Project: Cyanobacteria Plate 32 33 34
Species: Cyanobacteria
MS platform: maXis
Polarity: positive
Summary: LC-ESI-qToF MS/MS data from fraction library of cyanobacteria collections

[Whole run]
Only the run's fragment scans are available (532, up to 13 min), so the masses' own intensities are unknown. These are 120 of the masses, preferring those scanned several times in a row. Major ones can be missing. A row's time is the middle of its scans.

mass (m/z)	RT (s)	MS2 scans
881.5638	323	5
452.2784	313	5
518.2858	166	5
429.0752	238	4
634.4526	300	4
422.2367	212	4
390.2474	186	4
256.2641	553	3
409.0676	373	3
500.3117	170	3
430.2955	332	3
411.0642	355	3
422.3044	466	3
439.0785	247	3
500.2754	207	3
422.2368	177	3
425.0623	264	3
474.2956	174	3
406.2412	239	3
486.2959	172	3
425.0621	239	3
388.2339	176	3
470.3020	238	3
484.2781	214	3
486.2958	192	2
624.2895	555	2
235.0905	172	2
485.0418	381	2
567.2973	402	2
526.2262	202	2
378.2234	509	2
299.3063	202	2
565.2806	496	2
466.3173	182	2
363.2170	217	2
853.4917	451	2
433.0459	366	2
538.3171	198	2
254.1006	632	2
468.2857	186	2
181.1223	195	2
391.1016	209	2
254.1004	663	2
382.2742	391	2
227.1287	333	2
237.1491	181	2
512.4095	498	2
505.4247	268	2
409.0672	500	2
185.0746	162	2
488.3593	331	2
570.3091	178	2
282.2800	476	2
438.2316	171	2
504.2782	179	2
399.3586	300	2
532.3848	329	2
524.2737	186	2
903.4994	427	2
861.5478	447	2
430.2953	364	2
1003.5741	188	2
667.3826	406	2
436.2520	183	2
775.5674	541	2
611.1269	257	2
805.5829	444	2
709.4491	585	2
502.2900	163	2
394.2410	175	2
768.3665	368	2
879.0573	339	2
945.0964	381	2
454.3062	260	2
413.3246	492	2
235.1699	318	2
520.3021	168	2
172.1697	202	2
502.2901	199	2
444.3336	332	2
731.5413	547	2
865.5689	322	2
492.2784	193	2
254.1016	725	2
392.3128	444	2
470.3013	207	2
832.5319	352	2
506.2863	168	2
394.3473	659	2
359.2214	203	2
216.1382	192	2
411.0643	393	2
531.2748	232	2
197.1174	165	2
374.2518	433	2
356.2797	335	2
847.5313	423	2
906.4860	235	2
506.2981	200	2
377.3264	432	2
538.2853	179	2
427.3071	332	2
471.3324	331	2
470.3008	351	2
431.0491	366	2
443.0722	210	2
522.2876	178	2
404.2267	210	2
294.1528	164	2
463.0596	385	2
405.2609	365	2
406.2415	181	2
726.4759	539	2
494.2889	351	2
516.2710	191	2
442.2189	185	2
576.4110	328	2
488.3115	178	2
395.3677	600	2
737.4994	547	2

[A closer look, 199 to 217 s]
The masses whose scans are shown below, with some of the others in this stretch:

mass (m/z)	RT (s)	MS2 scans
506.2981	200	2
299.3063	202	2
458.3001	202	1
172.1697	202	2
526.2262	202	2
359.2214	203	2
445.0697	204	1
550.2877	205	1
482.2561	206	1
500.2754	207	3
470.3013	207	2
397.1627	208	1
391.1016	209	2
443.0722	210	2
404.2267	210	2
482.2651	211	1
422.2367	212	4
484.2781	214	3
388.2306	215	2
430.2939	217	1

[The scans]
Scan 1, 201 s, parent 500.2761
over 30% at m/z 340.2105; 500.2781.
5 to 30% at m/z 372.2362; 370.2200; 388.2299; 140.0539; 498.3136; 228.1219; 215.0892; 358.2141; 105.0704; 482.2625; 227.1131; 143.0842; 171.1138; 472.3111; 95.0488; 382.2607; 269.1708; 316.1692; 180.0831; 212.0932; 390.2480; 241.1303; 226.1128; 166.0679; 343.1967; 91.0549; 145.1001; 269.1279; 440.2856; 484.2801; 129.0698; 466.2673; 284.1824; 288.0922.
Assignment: Losses from the precursor: H2O to 482.2625. Small ions: 129.0698 C10H9+, 105.0704 C8H9+, 91.0549 C7H7+. Candidate ion formulas, none certain: C23H44NNaO7P+ 0.22.

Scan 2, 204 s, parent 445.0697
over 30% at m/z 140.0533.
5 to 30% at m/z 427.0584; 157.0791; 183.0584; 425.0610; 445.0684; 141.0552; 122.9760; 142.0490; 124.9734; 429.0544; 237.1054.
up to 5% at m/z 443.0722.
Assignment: Losses from the precursor: H2O to 427.0584. Tentative composition C17H26Cl3N2O3S+. The selected precursor is its M+2 isotope peak.

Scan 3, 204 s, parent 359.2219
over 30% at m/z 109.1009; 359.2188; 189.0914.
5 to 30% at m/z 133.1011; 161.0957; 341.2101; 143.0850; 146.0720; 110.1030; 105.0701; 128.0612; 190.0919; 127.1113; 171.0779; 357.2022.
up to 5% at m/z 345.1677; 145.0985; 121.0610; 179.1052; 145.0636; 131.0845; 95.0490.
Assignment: Losses from the precursor: H2O to 341.2101. Ion C22H31O4+, likely [M+H]+ of C22H30O4; structure open.
Chance of each structure for C22H30O4 [M+H]+: CC(C=CC=C(C)C(=O)CC12OC1(C)CC(O)CC2(C)C)=CC=CC=O (in silico), p=11% | not listed, p=89%

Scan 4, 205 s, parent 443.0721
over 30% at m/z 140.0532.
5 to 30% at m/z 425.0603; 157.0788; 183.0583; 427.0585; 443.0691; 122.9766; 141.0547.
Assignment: Ion C17H26Cl3N2O3S+, likely [M+H]+ of C17H25Cl3N2O3S; structure open.

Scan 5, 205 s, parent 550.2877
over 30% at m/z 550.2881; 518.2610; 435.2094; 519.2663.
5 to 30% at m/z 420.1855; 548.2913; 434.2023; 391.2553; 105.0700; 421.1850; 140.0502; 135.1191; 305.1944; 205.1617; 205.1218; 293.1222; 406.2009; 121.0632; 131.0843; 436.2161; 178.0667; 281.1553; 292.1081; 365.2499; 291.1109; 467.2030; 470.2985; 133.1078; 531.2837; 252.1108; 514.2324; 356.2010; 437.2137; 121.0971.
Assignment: Losses from the precursor: CH4O to 518.2610. Small ions: 105.0700 C8H9+.

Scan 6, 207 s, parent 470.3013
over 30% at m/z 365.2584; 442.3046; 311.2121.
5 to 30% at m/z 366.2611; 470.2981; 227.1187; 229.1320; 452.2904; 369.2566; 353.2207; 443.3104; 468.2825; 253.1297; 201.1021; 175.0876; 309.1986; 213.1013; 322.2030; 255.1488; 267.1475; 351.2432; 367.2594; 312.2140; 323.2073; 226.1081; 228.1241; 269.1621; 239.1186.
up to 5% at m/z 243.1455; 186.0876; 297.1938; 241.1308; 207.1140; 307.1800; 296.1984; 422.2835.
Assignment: The ion is C27H40N3O4+.
Chance of each structure for C27H39N3O4 [M+H]+: COc1ccc2[nH]c(CC3CC(C(C)C)C(CNC(=O)CC(C)(C)CC(=O)O)C=C3C)nc2c1, p=12% | 2-oxo-3(R)-hydroxy-lyngbyatoxin A, C=CC(C)(CCC=C(C)C)c1ccc2c3c1NC(=O)C3(O)CC(CO)NC(=O)C(C(C)C)N2C, p=12% | not listed, p=76%

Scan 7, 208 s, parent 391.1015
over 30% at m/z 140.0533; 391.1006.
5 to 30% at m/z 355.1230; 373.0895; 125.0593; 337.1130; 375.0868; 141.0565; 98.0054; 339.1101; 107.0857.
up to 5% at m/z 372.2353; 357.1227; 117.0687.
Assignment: Losses from the precursor: H2O to 373.0895, HCl to 355.1230. Small ions: 107.0857 C8H11+.

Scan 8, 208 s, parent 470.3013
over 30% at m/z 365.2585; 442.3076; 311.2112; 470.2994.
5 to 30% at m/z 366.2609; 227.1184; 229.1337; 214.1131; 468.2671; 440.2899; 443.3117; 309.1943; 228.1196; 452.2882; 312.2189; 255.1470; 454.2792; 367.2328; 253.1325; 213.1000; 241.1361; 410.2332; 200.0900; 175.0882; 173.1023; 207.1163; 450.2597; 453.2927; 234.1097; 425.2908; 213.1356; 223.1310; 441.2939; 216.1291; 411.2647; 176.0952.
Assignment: Losses from the precursor: H2O to 452.2882, CO to 442.3076, CH2O to 440.2899. Tentative composition C27H40N3O4+.
Chance of each structure for C27H39N3O4 [M+H]+: COc1ccc2[nH]c(CC3CC(C(C)C)C(CNC(=O)CC(C)(C)CC(=O)O)C=C3C)nc2c1, p=20% | 2-oxo-3(R)-hydroxy-lyngbyatoxin A, C=CC(C)(CCC=C(C)C)c1ccc2c3c1NC(=O)C3(O)CC(CO)NC(=O)C(C(C)C)N2C, p=11% | 2,3-seco-2,3-dioxo-lyngbyatoxin A, C=CC(C)(CCC=C(C)C)c1ccc2c(c1NC=O)C(=O)CC(CO)NC(=O)C(C(C)C)N2C, p=4% | not listed, p=65%

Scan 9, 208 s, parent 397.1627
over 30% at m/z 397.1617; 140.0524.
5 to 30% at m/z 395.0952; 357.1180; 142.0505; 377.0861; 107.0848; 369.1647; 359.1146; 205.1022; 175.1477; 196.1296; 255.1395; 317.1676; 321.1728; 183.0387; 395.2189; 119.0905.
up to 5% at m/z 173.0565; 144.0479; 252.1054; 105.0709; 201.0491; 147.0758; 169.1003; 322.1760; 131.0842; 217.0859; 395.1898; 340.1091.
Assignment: Small ions: 147.0758 C5H11N2O3+, 142.0505 C6H8NO3+, 107.0848 C8H11+.

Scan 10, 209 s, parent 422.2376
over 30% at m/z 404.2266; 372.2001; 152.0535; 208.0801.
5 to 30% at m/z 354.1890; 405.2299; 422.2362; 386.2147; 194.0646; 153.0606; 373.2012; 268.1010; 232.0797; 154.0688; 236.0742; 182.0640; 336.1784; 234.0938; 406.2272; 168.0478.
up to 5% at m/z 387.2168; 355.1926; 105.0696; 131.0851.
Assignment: Losses from the precursor: H2O to 404.2266, 2 H2O to 386.2147. Tentative composition C23H36NO4S+.

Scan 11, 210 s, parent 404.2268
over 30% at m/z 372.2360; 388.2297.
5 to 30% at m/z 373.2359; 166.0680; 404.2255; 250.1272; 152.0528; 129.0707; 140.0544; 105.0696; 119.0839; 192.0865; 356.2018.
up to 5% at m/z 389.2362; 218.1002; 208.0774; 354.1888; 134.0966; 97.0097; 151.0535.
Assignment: Small ions: 129.0707 C10H9+, 105.0696 C8H9+.

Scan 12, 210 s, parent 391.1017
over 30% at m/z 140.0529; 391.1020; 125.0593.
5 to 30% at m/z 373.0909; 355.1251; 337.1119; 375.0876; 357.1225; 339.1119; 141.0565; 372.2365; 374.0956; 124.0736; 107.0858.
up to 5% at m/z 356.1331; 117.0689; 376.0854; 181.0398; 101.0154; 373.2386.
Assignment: Losses from the precursor: H2O to 373.0909, HCl to 355.1251. Small ions: 107.0858 C8H11+.

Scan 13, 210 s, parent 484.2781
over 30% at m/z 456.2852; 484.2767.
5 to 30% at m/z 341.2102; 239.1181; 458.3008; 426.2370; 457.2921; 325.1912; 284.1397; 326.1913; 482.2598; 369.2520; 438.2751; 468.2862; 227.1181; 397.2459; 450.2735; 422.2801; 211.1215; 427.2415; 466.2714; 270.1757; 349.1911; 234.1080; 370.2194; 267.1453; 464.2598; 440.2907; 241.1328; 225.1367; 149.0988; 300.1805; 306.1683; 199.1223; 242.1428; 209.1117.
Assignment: Candidate ion formulas, none certain: C27H38N3O5+ 0.15.

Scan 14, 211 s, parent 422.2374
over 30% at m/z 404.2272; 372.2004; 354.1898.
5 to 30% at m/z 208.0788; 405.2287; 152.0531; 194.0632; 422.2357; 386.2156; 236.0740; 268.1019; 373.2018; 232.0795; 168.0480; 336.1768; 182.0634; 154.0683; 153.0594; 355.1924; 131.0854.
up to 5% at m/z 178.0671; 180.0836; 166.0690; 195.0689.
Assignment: Losses from the precursor: H2O to 404.2272, 2 H2O to 386.2156. Tentative composition C23H36NO4S+.

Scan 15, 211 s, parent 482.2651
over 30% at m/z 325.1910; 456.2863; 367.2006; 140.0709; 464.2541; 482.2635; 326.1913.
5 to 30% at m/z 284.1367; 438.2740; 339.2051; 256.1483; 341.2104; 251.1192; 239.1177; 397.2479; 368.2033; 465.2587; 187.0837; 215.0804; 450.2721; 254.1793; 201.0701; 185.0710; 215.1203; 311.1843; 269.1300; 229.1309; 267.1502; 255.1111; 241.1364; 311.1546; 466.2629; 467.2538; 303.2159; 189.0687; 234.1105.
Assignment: Losses from the precursor: H2O to 464.2541, CO2 to 438.2740. Small ions: 140.0709 C7H10NO2+.

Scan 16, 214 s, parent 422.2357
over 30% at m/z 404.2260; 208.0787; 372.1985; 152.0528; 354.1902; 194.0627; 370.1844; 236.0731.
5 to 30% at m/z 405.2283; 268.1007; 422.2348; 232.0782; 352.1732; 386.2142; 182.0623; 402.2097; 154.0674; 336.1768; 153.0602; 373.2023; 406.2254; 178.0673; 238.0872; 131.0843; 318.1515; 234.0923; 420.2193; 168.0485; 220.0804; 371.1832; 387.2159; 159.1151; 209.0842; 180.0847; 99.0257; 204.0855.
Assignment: Losses from the precursor: H2O to 404.2260, 2 H2O to 386.2142. Tentative composition C23H36NO4S+.

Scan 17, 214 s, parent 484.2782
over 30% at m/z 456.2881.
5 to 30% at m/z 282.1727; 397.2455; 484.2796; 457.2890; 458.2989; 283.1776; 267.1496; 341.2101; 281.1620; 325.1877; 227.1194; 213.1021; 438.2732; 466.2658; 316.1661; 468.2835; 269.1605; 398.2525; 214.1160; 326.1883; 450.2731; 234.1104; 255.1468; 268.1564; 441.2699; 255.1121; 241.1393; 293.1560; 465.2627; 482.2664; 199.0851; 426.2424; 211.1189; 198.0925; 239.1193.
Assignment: Losses from the precursor: H2O to 466.2658, CH2O2 to 438.2732.

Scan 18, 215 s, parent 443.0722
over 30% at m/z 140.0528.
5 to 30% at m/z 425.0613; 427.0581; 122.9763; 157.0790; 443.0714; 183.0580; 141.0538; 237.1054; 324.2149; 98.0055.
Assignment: Ion C17H26Cl3N2O3S+, likely [M+H]+ of C17H25Cl3N2O3S; structure open.

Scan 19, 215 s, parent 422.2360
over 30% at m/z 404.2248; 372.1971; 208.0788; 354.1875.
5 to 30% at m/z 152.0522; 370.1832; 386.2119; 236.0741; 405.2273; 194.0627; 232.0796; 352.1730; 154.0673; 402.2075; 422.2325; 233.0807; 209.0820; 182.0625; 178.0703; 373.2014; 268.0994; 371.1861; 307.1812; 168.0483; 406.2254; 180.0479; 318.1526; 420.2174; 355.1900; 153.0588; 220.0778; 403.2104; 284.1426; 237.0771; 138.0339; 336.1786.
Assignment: Losses from the precursor: H2O to 404.2248. Tentative composition C23H36NO4S+.

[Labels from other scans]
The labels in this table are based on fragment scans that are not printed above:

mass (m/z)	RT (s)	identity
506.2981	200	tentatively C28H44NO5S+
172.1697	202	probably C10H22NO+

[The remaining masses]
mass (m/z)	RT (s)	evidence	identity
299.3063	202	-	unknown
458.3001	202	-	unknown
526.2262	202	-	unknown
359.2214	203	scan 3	probably C22H30O4 [M+H]+
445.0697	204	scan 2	perhaps an isotope peak of C17H26Cl3N2O3S+
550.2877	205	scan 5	unknown
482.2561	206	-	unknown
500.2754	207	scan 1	unknown
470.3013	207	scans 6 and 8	C27H40N3O4+
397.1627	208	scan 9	unknown
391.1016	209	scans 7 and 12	unknown
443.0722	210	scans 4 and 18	probably C17H25Cl3N2O3S [M+H]+
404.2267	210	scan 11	unknown
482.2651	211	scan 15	unknown
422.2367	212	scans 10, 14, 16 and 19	tentatively C23H36NO4S+
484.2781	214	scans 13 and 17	unknown
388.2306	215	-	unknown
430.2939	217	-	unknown